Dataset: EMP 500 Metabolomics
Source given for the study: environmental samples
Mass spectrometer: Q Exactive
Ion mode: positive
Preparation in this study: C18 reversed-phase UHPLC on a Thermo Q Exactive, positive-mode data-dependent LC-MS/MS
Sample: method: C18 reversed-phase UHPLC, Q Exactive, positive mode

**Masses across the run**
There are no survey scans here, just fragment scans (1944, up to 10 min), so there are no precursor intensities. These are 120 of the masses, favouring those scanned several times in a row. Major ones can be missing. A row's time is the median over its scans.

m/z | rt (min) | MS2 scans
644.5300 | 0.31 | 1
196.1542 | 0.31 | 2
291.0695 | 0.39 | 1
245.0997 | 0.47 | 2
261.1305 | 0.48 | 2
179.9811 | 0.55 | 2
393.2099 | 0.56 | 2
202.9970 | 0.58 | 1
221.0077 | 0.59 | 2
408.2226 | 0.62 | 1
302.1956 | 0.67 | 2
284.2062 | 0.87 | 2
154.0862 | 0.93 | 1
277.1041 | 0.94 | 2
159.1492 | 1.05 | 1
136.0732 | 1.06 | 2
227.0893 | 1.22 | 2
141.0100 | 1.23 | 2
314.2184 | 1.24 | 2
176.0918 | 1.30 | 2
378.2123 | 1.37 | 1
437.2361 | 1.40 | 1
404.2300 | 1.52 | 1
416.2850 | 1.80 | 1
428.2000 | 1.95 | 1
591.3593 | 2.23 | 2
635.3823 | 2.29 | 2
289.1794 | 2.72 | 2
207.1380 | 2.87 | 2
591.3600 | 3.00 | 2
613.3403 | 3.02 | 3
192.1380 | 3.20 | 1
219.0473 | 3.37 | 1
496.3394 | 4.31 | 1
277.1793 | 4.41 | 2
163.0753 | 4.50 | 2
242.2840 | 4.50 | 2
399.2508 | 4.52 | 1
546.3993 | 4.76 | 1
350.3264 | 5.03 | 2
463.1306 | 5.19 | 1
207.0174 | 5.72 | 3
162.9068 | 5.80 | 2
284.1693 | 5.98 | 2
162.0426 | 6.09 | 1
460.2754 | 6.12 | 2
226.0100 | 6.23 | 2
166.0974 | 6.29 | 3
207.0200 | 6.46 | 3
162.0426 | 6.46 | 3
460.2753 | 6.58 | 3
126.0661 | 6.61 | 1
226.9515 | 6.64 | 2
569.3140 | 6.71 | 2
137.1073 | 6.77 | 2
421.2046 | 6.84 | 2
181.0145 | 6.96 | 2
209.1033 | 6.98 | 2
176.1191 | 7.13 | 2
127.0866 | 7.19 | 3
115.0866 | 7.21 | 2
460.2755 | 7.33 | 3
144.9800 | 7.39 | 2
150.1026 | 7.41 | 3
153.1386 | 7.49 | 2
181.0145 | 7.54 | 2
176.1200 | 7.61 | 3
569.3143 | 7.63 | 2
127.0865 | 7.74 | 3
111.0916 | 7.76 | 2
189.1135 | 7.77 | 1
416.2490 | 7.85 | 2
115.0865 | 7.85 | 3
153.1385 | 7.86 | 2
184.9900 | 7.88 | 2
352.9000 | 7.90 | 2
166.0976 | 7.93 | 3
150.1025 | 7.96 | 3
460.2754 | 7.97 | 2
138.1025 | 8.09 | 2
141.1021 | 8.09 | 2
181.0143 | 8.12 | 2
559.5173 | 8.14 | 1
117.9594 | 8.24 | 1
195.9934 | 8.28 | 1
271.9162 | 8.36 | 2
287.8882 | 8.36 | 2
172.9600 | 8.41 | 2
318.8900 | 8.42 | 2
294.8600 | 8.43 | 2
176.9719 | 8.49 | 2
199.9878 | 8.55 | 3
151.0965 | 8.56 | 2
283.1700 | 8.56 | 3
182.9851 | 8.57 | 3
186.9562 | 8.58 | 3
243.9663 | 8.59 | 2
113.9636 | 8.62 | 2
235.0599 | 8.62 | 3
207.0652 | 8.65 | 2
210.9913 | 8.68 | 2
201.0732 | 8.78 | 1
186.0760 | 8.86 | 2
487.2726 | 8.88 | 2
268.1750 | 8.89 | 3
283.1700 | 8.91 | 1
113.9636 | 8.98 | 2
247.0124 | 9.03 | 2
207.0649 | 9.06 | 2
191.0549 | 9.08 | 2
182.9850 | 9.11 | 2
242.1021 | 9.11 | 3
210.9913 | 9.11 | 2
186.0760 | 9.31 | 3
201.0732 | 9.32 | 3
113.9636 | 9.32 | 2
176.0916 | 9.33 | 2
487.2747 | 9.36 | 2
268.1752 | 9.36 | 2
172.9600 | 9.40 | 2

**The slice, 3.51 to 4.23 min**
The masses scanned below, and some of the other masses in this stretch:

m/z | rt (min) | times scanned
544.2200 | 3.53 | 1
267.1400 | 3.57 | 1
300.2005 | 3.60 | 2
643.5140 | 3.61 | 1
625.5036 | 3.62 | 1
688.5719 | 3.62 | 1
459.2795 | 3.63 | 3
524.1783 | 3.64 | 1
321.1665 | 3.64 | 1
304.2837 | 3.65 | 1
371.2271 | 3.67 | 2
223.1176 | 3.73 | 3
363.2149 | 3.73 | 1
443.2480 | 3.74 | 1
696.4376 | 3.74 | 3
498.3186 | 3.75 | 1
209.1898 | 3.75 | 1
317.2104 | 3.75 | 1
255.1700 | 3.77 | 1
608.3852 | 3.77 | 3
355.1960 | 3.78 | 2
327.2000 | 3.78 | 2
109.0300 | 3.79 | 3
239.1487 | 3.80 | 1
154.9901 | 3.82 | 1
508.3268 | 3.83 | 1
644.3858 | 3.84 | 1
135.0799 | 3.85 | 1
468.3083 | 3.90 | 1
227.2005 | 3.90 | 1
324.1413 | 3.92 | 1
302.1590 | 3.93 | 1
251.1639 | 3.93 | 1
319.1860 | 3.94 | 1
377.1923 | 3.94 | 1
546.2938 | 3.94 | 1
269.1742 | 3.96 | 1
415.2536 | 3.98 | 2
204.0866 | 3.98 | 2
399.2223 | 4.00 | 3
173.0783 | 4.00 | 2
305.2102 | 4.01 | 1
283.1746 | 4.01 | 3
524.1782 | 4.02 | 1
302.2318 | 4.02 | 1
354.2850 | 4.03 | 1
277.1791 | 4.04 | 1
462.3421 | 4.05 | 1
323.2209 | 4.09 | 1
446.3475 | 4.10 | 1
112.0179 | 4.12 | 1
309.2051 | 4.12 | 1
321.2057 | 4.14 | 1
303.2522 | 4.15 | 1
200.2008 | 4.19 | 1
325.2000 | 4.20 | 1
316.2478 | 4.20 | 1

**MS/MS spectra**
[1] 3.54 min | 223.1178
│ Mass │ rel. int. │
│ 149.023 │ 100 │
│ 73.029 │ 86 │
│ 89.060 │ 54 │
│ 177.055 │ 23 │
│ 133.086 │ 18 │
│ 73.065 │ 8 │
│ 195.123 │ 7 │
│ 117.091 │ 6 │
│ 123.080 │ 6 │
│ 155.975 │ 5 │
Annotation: Fragment formulas: 89.060 C4H9O2+, 73.029 C3H5O2+. The ion is C9H19O6+. (p = 0.98) Likely class: Carboxylic acids and derivatives.

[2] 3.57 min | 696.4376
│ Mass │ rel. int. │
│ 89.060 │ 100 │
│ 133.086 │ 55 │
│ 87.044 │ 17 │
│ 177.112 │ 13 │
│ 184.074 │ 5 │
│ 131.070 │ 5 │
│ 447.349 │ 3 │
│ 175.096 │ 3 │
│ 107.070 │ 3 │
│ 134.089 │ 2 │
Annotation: Assigned ions: 177.112 C8H17O4+, 131.070 C6H11O3+, 89.060 C4H9O2+, 87.044 C4H7O2+. [M+NH4]+ of C30H62O16, probably HO-PEG15-OH, OCCOCCOCCOCCOCCOCCOCCOCCOCCOCCOCCOCCOCCOCCOCCO. (p = 0.89).
Candidates for C30H62O16 [M+NH4]+, with the chance of each: 0.89 HO-PEG15-OH, OCCOCCOCCOCCOCCOCCOCCOCCOCCOCCOCCOCCOCCOCCOCCO; 0.11 something else

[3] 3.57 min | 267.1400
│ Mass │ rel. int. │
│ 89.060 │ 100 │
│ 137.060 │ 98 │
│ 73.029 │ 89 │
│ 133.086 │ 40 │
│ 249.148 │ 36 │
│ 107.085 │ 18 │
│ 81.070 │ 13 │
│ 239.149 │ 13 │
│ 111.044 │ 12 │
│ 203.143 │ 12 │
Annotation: Tentative composition C15H23O2S+. Another ion of the same compound would help confirm this. (p = 0.84)

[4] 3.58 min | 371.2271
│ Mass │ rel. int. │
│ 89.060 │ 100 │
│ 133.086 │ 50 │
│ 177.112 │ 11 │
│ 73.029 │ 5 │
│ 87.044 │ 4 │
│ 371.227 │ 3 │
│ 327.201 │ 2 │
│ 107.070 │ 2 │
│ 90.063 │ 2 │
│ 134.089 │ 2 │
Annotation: The ion is C16H35O9+. (p = 0.99)

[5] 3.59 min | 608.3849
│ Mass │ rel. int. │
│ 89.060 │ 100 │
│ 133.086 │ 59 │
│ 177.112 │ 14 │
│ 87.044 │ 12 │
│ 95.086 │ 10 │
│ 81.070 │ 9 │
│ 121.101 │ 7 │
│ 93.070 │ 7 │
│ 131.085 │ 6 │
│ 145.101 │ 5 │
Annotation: Best structure, with high confidence: HO-PEG13-OH, OCCOCCOCCOCCOCCOCCOCCOCCOCCOCCOCCOCCOCCO (C26H54O14, [M+NH4]+). (p = 0.92).
Candidates for C26H54O14 [M+NH4]+, with the chance of each: 0.92 HO-PEG13-OH, OCCOCCOCCOCCOCCOCCOCCOCCOCCOCCOCCOCCOCCO; 0.08 something else

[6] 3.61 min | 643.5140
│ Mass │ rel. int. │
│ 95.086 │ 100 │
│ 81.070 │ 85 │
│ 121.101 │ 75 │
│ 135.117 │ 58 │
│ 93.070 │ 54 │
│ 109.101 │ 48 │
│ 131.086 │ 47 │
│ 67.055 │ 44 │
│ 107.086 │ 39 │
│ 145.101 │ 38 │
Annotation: Candidate ion formulas, none certain: C37H71O8+, score 0.87. The first would be C37H70O8 as [M+H]+. Small ions: 135.117 C10H15+, 121.101 C9H13+, 95.086 C7H11+, 93.070 C7H9+, 81.070 C6H9+.

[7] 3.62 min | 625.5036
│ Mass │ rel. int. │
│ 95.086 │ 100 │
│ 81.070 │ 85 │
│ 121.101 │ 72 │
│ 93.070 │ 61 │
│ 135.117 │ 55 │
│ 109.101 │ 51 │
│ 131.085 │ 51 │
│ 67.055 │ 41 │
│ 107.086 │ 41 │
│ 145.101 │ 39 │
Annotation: Peaks explained: 121.101 C9H13+, 95.086 C7H11+, 93.070 C7H9+, 81.070 C6H9+. Tentative composition C37H69O7+. (p = 0.66)

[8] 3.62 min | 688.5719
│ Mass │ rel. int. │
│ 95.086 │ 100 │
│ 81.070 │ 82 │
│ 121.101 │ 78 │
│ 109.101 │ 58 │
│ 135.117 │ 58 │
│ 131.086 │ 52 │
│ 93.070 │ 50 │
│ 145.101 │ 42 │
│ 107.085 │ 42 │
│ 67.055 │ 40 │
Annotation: Fragments: 135.117 C10H15+, 131.086 C10H11+, 121.101 C9H13+, 109.101 C8H13+, 95.086 C7H11+, 81.070 C6H9+. Level 4: C39H78NO8+.

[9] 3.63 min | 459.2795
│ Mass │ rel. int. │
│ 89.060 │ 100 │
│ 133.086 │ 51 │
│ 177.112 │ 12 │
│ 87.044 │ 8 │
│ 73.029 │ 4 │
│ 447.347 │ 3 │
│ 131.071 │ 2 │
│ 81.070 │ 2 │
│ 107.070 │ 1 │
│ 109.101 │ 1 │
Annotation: Peaks explained: 177.112 C8H17O4+, 89.060 C4H9O2+. [M+H]+ of C20H42O11; best candidate, uncertain: decaethylene glycol, OCCOCCOCCOCCOCCOCCOCCOCCOCCOCCO. (p = 0.67).
Candidates for C20H42O11 [M+H]+, with the chance of each: 0.67 decaethylene glycol, OCCOCCOCCOCCOCCOCCOCCOCCOCCOCCO; 0.33 something else

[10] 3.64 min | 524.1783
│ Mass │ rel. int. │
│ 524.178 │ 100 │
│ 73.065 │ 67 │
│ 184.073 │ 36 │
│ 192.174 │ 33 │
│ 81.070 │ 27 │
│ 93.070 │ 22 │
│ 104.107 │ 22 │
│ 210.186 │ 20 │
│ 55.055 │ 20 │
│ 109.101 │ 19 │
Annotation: Candidate ion formulas, none certain: C21H34NO12S+, score 0.14. Small ions: 104.107 C5H14NO+, 93.070 C7H9+, 81.070 C6H9+, 73.065 C4H9O+, 55.055 C4H7+.

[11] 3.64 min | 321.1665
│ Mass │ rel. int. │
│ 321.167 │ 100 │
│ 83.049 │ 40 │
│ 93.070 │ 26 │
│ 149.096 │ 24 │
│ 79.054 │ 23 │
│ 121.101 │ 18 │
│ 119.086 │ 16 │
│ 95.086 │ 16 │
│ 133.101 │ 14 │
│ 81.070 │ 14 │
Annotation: Fragments: 149.096 C10H13O+, 93.070 C7H9+, 83.049 C5H7O+, 79.054 C6H7+. Ion C16H26NaO5+, likely [M+Na]+ of C16H26O5; structure open. (p = 0.83)

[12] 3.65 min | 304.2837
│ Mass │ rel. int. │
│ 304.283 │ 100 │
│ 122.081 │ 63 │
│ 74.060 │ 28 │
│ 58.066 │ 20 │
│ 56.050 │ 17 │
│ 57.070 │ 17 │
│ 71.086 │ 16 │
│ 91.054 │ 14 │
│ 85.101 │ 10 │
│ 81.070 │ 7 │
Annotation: Assigned ions: 122.081 C4H12NO3+, 74.060 C3H8NO+, 58.066 C3H8N+, 56.050 C3H6N+. [M+H]+ of C17H37NO3; a weak lead is N,N-bis(2-hydroxyethyl)tridecan-1-amine oxide, CCCCCCCCCCCCC[N+]([O-])(CCO)CCO or something close to it. (p = 0.56)

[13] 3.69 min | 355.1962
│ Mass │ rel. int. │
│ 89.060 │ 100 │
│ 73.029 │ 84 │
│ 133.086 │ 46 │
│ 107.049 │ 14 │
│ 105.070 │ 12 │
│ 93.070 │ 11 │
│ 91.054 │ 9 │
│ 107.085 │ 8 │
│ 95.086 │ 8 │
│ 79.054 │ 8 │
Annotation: Fragments: 89.060 C4H9O2+, 73.029 C3H5O2+. Ion C15H31O9+, likely [M+H]+ of C15H30O9; structure open. (p = 0.90). Likely class: Carboxylic acids and derivatives.
Candidates for C15H30O9 [M+H]+, with the chance of each: 0.22 O=COCCOCCOCCOCCOCCOCCOCCO (in silico); 0.78 something else

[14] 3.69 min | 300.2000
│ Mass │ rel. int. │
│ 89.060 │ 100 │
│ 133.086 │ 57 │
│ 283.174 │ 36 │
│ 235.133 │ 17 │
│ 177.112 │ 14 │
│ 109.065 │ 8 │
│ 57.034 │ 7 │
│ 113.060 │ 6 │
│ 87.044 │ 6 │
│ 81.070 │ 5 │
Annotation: Fragment formulas: 283.174 C12H27O7+, 109.065 C7H9O+, 89.060 C4H9O2+. [M+NH4]+ of C12H26O7, probably Hexaethylene glycol, OCCOCCOCCOCCOCCOCCO. (p = 0.89).
Candidates for C12H26O7 [M+NH4]+, with the chance of each: 0.89 Hexaethylene glycol, OCCOCCOCCOCCOCCOCCO; 0.11 something else

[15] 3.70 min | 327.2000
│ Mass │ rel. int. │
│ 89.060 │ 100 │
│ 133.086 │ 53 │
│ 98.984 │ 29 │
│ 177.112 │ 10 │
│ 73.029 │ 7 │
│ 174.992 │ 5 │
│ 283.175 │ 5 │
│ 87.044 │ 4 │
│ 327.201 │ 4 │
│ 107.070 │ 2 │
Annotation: Fragment formulas: 283.175 C12H27O7+, 177.112 C8H17O4+, 89.060 C4H9O2+, 87.044 C4H7O2+, 73.029 C3H5O2+. [M+H]+ of C14H30O8, probably heptaethylene glycol, OCCOCCOCCOCCOCCOCCOCCO. (p = 0.73). Likely class: Organooxygen compounds.
Candidates for C14H30O8 [M+H]+, with the chance of each: 0.73 heptaethylene glycol, OCCOCCOCCOCCOCCOCCOCCO; 0.27 something else

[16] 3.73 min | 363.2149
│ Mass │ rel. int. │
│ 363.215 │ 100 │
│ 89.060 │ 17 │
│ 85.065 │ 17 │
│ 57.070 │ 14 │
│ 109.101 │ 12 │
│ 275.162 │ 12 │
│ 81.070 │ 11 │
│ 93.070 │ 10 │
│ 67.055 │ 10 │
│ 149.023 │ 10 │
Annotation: Ion C21H31O5+, likely [M+H]+ of C21H30O5; structure open. This scan alone may not settle the call. (p = 0.76)

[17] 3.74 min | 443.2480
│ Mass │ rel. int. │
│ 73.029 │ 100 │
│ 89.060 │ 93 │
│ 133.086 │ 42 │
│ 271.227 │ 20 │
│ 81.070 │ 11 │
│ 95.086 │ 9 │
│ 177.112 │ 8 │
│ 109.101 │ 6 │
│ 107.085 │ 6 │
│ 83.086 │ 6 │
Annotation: Assigned ions: 271.227 C16H31O3+, 89.060 C4H9O2+, 81.070 C6H9+, 73.029 C3H5O2+. Ion C19H39O11+, likely [M+H]+ of C19H38O11; structure open. (p = 0.73).
Candidates for C19H38O11 [M+H]+, with the chance of each: 0.17 O=COCCOCCOCCOCCOCCOCCOCCOCCOCCO (in silico); 0.05 O=C(O)CCOCCOCCOCCOCCOCCOCCOCCOCCO; 0.78 something else

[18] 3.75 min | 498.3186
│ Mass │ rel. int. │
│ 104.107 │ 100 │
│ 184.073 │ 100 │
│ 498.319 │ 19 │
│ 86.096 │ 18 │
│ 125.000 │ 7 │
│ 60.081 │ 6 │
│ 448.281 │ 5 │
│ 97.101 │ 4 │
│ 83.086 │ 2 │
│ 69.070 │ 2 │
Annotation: Assigned product ions: 184.073 C5H15NO4P+, 104.107 C5H14NO+, 86.096 C5H12N+. Tentatively the lipid LPC 15:0;O (C23H48NO8P, [M+H]+). (p = 0.88)

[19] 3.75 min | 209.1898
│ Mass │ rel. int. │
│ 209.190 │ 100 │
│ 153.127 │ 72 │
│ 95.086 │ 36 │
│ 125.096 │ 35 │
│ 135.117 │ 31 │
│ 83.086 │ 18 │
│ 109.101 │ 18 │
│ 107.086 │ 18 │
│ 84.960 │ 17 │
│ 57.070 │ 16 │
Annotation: Peaks explained: 153.127 C10H17O+, 135.117 C10H15+, 125.096 C8H13O+, 109.101 C8H13+, 95.086 C7H11+, 83.086 C6H11+. The ion is C14H25O+. (p = 1.00)

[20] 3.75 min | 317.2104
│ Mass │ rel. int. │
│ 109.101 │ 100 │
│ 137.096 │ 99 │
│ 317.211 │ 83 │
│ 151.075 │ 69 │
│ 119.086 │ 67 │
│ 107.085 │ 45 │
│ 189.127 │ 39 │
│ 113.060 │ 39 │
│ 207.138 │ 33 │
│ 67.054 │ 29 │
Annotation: Fragments: 151.075 C9H11O2+, 137.096 C9H13O+, 109.101 C8H13+. Ion C20H29O3+, likely [M+H]+ of C20H28O3; structure open. (p = 0.79).
Candidates for C20H28O3 [M+H]+, with the chance of each: 0.18 hydroxyretinoate, CC(C=CC1=C(C)C(O)CCC1(C)C)=CC=CC(C)=CC(=O)O; 0.07 CC(C=CC1=C(C)C(=O)C(O)CC1(C)C)=CC=CC(C)=CCO; 0.05 CC(C=CC=C(C)C=CC(=O)C1(C)CC(O)CC1(C)C)=CC=O; 0.03 CC(C=CC=C(C)C=CC12OC1(C)CC(O)CC2(C)C)=CC=O (in silico); 0.67 something else

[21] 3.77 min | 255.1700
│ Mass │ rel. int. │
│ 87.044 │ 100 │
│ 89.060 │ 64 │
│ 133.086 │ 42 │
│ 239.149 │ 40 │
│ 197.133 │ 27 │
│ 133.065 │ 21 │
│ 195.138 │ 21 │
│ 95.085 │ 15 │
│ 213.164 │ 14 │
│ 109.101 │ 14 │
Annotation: Candidate ion formulas, none certain: C13H23N2O3+, score 0.31. Small ions: 109.101 C8H13+, 95.085 C7H11+, 89.060 C4H9O2+, 87.044 C4H7O2+.

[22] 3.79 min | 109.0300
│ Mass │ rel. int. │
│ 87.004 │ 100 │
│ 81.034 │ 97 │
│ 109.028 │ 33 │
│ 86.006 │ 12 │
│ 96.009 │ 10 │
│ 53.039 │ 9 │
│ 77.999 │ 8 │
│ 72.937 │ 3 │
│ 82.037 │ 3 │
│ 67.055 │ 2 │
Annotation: Fragment formulas: 81.034 C5H5O+, 53.039 C4H5+. Ion C6H5O2+, likely [M+H]+ of C6H4O2; structure open.

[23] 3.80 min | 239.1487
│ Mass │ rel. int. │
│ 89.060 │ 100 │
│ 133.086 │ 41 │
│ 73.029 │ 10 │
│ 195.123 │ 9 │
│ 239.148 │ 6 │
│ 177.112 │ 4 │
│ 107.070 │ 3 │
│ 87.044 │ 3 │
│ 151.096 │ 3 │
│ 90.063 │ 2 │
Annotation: Assigned product ions: 89.060 C4H9O2+, 73.029 C3H5O2+. The ion is C10H23O6+. May be an in-source fragment. (p = 1.00)

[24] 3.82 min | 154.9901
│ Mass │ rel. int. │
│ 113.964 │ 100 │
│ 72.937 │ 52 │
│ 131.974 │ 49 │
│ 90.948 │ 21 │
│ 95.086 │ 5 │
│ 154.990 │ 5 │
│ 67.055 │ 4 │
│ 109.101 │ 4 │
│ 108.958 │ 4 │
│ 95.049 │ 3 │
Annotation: Likely inorganic or metal-containing ion. (p = 0.80)

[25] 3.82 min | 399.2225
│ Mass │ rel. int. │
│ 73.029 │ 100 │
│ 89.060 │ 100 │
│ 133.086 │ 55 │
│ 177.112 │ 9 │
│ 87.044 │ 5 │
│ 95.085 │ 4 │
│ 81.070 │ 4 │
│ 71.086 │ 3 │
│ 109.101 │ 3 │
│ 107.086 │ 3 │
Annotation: Assigned product ions: 177.112 C8H17O4+, 89.060 C4H9O2+, 87.044 C4H7O2+, 73.029 C3H5O2+. Ion C17H35O10+, likely [M+H]+ of C17H34O10; structure open. (p = 0.92).
Candidates for C17H34O10 [M+H]+, with the chance of each: 0.17 O=COCCOCCOCCOCCOCCOCCOCCOCCO (in silico); 0.15 O=C(O)CCOCCOCCOCCOCCOCCOCCOCCO; 0.68 something else

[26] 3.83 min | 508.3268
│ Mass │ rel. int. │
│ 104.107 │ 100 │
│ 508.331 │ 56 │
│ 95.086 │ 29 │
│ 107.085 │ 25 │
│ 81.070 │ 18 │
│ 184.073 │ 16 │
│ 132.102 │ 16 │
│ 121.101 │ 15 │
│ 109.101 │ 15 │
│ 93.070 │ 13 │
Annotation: Candidate ion formulas, none certain: C28H46NO7+, score 0.89. Under C28H46NO7+: peaks explained: 104.107 C5H14NO+, 95.086 C7H11+.

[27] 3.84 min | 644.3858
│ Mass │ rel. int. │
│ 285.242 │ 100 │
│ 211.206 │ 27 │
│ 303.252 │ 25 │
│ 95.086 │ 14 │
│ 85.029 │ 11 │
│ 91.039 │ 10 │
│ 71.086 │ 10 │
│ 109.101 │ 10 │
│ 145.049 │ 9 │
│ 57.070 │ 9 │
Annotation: Assigned product ions: 285.242 C17H33O3+, 211.206 C14H27O+. Tentative composition C29H58NO14+.

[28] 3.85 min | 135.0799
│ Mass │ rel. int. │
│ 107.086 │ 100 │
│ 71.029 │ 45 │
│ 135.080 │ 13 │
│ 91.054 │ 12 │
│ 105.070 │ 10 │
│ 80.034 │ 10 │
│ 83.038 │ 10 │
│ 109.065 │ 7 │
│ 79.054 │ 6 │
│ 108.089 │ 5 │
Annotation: Fragments: 109.065 C7H9O+, 107.086 C8H11+, 105.070 C8H9+, 91.054 C7H7+. The ion is C9H11O+. (p = 0.98).
Candidates for C9H10O [M+H]+, with the chance of each: 0.09 Cinnamic alcohol, OCC=Cc1ccccc1; 0.05 2-Phenylpropanal, CC(C=O)c1ccccc1; 0.86 something else

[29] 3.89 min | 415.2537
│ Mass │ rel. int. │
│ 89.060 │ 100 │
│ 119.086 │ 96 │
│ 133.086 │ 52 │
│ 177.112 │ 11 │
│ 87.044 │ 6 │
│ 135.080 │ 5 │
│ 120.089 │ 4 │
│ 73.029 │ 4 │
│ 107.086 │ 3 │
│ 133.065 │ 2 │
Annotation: Peaks explained: 177.112 C8H17O4+, 119.086 C9H11+, 89.060 C4H9O2+, 87.044 C4H7O2+. [M+H]+ of C18H38O10, probably Nonaethylene glycol, OCCOCCOCCOCCOCCOCCOCCOCCOCCO. (p = 0.88). Likely class: Organooxygen compounds.
Candidates for C18H38O10 [M+H]+, with the chance of each: 0.88 Nonaethylene glycol, OCCOCCOCCOCCOCCOCCOCCOCCOCCO; 0.12 something else

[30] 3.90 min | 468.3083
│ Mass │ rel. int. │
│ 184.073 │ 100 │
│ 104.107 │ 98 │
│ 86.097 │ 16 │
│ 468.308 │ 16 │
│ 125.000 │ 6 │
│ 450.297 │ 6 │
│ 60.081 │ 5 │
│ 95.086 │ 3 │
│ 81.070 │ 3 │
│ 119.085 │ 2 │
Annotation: Peaks explained: 184.073 C5H15NO4P+, 104.107 C5H14NO+, 86.097 C5H12N+. [M+H]+ of LPC 14:0, C22H46NO7P (rule-based lipid annotation).

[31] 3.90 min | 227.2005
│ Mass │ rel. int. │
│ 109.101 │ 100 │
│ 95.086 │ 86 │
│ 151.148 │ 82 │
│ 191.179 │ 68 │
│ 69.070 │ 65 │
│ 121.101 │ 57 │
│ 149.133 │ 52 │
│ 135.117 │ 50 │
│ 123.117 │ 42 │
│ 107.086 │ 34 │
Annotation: Peaks explained: 191.179 C14H23+, 151.148 C11H19+, 121.101 C9H13+, 109.101 C8H13+, 95.086 C7H11+, 69.070 C5H9+. Ion C14H27O2+, likely [M+H]+ of C14H26O2; structure open. (p = 0.95)

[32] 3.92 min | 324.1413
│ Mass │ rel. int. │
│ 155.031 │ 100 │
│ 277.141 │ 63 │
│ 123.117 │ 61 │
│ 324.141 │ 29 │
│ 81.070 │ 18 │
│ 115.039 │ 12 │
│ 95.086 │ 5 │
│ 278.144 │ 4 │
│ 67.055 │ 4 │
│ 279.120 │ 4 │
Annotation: Peaks explained: 155.031 C5H8NaO4+, 123.117 C9H15+, 115.039 C5H7O3+, 81.070 C6H9+. Ion C14H23NNaO6+, likely [M+Na]+ of C14H23NO6; structure open. (p = 0.96) Likely class: Fatty Acyls.

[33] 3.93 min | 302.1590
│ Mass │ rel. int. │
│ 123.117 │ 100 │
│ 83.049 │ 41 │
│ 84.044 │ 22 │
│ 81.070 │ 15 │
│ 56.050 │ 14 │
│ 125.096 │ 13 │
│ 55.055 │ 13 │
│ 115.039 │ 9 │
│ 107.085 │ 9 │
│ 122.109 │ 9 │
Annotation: Comes out with scan 32, and the two masses fit one molecule, C14H23NO6, as [M+Na]+ there and [M+H]+ here. So this ion is probably C14H24NO6+.

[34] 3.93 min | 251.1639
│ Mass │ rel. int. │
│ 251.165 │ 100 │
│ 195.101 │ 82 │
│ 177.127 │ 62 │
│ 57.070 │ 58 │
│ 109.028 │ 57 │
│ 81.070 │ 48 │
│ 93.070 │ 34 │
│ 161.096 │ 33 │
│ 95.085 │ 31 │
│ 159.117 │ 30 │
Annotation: Peaks explained: 195.101 C11H15O3+, 177.127 C12H17O+, 81.070 C6H9+, 57.070 C4H9+. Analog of 4,4a-Dimethyl-6-prop-1-en-2-yl-1,3,4,5,6,7-hexahydronaphthalen-2-one (C=C(C)C1CC=C2CC(=O)CC(C)C2(C)C1); mass difference +31.9898, +O2. Ion C15H23O3+, neutral C15H22O3. Treat the relationship as a lead only.

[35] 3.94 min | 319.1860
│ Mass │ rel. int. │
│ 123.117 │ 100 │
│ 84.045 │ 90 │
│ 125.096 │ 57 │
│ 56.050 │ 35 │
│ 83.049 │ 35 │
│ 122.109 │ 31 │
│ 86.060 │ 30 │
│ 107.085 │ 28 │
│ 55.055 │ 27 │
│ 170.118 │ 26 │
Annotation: Comes out with scan 32, and the two masses fit one molecule, C14H23NO6, as [M+Na]+ there and [M+NH4]+ here. That would make the ion C14H27N2O6+.

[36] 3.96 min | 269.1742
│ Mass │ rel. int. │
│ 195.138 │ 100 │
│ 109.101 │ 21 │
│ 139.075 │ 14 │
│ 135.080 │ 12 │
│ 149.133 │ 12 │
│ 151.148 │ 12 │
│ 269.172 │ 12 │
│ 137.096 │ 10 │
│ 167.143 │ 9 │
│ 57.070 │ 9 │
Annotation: Ion C15H25O4+, likely [M+H]+ of C15H24O4; structure open. (p = 0.91)

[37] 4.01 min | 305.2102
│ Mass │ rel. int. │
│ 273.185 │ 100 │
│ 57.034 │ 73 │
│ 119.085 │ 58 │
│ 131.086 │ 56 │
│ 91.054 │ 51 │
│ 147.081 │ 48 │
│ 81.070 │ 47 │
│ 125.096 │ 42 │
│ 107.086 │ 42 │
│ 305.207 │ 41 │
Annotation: Fragments: 273.185 C18H25O2+, 119.085 C9H11+, 57.034 C3H5O+. The ion is C19H29O3+. (p = 1.00)

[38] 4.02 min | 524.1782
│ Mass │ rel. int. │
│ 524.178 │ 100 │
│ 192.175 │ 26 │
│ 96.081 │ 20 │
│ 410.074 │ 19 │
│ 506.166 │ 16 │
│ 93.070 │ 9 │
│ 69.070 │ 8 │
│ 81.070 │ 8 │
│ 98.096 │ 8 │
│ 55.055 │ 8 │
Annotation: Candidate ion formulas, none certain: C19H37NNaO10P2+, score 0.43. Small ions: 98.096 C6H12N+, 96.081 C6H10N+, 93.070 C7H9+, 81.070 C6H9+, 69.070 C5H9+.

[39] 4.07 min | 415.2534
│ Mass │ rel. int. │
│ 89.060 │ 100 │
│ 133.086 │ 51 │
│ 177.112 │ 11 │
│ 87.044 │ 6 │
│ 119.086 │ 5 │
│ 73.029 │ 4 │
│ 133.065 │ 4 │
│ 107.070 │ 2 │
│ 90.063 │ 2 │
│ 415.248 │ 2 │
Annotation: Level 3: C18H38O10 | [M+H]+ | Nonaethylene glycol or isomer | OCCOCCOCCOCCOCCOCCOCCOCCOCCO. Class: Organooxygen compounds.

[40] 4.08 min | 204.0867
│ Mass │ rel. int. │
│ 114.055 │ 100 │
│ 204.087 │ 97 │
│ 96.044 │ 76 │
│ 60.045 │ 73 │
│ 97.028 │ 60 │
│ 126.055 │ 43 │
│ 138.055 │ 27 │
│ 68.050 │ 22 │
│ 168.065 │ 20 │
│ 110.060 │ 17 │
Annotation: Fragments: 114.055 C5H8NO2+, 96.044 C5H6NO+, 60.045 C2H6NO+. Level 3: related to the [M+H-H2O]+ ion of Glucosamine, NC1C(O)OC(CO)C(O)C1O, with +C2H2O (+42.0106 Da). Ion formula C8H14NO5+. The link is tentative.

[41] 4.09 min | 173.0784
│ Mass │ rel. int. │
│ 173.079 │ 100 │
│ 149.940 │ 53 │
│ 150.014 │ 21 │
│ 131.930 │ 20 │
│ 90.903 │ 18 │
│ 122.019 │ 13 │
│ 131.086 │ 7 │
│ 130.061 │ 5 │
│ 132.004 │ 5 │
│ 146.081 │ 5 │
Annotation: Tentative composition C6H14NaO4+. This scan alone may not settle the call. Much of the strong signal is not assigned to this ion.

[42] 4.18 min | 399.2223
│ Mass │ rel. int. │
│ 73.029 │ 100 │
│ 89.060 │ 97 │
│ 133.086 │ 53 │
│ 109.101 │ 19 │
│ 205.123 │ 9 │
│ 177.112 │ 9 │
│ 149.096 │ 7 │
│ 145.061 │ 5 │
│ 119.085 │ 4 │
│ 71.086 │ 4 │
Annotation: Fragments: 205.123 C13H17O2+, 109.101 C8H13+, 89.060 C4H9O2+, 73.029 C3H5O2+. Ion C17H35O10+, likely [M+H]+ of C17H34O10; structure open. (p = 0.90).
Candidates for C17H34O10 [M+H]+, with the chance of each: 0.17 O=COCCOCCOCCOCCOCCOCCOCCOCCO (in silico); 0.15 O=C(O)CCOCCOCCOCCOCCOCCOCCOCCO; 0.68 something else

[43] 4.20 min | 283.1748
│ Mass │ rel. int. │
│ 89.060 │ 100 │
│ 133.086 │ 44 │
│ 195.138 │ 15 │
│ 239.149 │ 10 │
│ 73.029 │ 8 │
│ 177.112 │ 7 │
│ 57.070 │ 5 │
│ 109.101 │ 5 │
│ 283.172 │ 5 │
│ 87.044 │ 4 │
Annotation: Assigned product ions: 239.149 C10H23O6+, 177.112 C8H17O4+, 89.060 C4H9O2+, 87.044 C4H7O2+. Formula C12H26O7, ion [M+H]+. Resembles Hexaethylene glycol (OCCOCCOCCOCCOCCOCCO) but not peak for peak; possibly an isomer. Class: Organic oxygen compounds / Organooxygen compounds.

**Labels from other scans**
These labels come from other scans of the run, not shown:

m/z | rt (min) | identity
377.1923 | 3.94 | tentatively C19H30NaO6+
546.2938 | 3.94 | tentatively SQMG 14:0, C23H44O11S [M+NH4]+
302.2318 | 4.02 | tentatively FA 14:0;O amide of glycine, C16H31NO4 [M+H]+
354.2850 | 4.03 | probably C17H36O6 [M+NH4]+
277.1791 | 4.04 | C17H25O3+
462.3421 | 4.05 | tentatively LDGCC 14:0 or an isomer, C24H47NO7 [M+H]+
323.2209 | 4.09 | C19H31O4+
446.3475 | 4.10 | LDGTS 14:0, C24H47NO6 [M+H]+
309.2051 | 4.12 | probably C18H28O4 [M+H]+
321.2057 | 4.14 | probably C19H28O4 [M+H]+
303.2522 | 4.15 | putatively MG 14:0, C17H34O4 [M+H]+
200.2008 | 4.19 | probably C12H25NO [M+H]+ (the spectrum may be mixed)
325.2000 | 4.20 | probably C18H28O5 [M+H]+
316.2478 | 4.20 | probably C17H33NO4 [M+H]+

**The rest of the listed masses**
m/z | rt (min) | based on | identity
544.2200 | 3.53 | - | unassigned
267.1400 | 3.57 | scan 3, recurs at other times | tentatively C15H23O2S+ (perhaps background, or a peak's tail)
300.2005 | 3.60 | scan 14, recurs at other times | likely Hexaethylene glycol, C12H26O7 [M+NH4]+, usually a lab contaminant (perhaps background, or a peak's tail)
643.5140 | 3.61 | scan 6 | unassigned
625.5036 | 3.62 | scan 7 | tentatively C37H69O7+
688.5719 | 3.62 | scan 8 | C39H78NO8+
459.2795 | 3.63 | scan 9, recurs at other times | tentatively decaethylene glycol, C20H42O11 [M+H]+, usually a lab contaminant (perhaps background, or a peak's tail)
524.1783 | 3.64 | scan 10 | unassigned
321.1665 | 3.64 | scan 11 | probably C16H26O5 [M+Na]+
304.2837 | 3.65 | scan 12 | tentatively N,N-bis(2-hydroxyethyl)tridecan-1-amine oxide or an isomer, C17H37NO3 [M+H]+, usually a lab contaminant
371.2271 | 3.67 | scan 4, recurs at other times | C16H35O9+ (perhaps background, or a peak's tail)
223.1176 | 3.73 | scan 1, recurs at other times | C9H19O6+ (perhaps background, or a peak's tail)
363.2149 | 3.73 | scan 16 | probably C21H30O5 [M+H]+
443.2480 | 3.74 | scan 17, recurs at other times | probably C19H38O11 [M+H]+ (perhaps background, or a peak's tail)
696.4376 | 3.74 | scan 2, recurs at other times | likely HO-PEG15-OH, C30H62O16 [M+NH4]+, usually a lab contaminant (perhaps background, or a peak's tail)
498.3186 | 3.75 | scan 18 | tentatively LPC 15:0;O, C23H48NO8P [M+H]+
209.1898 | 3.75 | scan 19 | C14H25O+
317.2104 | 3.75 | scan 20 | probably C20H28O3 [M+H]+
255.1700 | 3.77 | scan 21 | unassigned
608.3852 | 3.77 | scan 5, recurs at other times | HO-PEG13-OH, C26H54O14 [M+NH4]+, usually a lab contaminant (perhaps background, or a peak's tail)
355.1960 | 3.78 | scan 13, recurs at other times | probably C15H30O9 [M+H]+ (perhaps background, or a peak's tail)
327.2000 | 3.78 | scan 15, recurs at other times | likely heptaethylene glycol, C14H30O8 [M+H]+, usually a lab contaminant (perhaps background, or a peak's tail)
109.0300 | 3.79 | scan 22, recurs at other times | probably C6H4O2 [M+H]+ (perhaps background, or a peak's tail)
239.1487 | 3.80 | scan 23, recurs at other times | C10H23O6+ (perhaps background, or a peak's tail)
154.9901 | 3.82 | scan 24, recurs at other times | probably an inorganic or metal-containing ion (perhaps background, or a peak's tail)
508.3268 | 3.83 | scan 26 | unassigned
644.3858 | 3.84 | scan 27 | tentatively C29H58NO14+
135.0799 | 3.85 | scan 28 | C9H11O+
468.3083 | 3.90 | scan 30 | LPC 14:0, C22H46NO7P [M+H]+
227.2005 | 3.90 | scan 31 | probably C14H26O2 [M+H]+
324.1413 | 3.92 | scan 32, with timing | probably [M+Na]+ of the molecule that gives 319.1860 (C14H23NO6)
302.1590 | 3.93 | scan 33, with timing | probably [M+H]+ of the molecule that gives 319.1860 (C14H23NO6)
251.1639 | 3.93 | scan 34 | C15H23O3+
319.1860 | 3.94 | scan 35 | probably C14H23NO6 [M+NH4]+
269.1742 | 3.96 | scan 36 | probably C15H24O4 [M+H]+
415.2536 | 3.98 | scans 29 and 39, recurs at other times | likely Nonaethylene glycol, C18H38O10 [M+H]+, usually a lab contaminant (perhaps background, or a peak's tail)
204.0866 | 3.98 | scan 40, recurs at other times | C8H14NO5+ (perhaps background, or a peak's tail)
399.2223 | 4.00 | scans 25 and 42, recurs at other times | probably C17H34O10 [M+H]+ (perhaps background, or a peak's tail)
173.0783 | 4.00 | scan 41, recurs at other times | tentatively C6H14NaO4+ (the spectrum may be mixed) (perhaps background, or a peak's tail)
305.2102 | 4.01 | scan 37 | C19H29O3+
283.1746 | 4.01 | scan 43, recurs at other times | tentatively Hexaethylene glycol or an isomer, C12H26O7 [M+H]+, usually a lab contaminant (perhaps background, or a peak's tail)
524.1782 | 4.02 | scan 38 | unassigned
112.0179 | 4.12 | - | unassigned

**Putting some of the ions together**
- At 3.94 min, 3 masses probably come from one molecule, C14H23NO6: 319.1860 [M+NH4]+, 302.1590 [M+H]+ and 324.1413 [M+Na]+.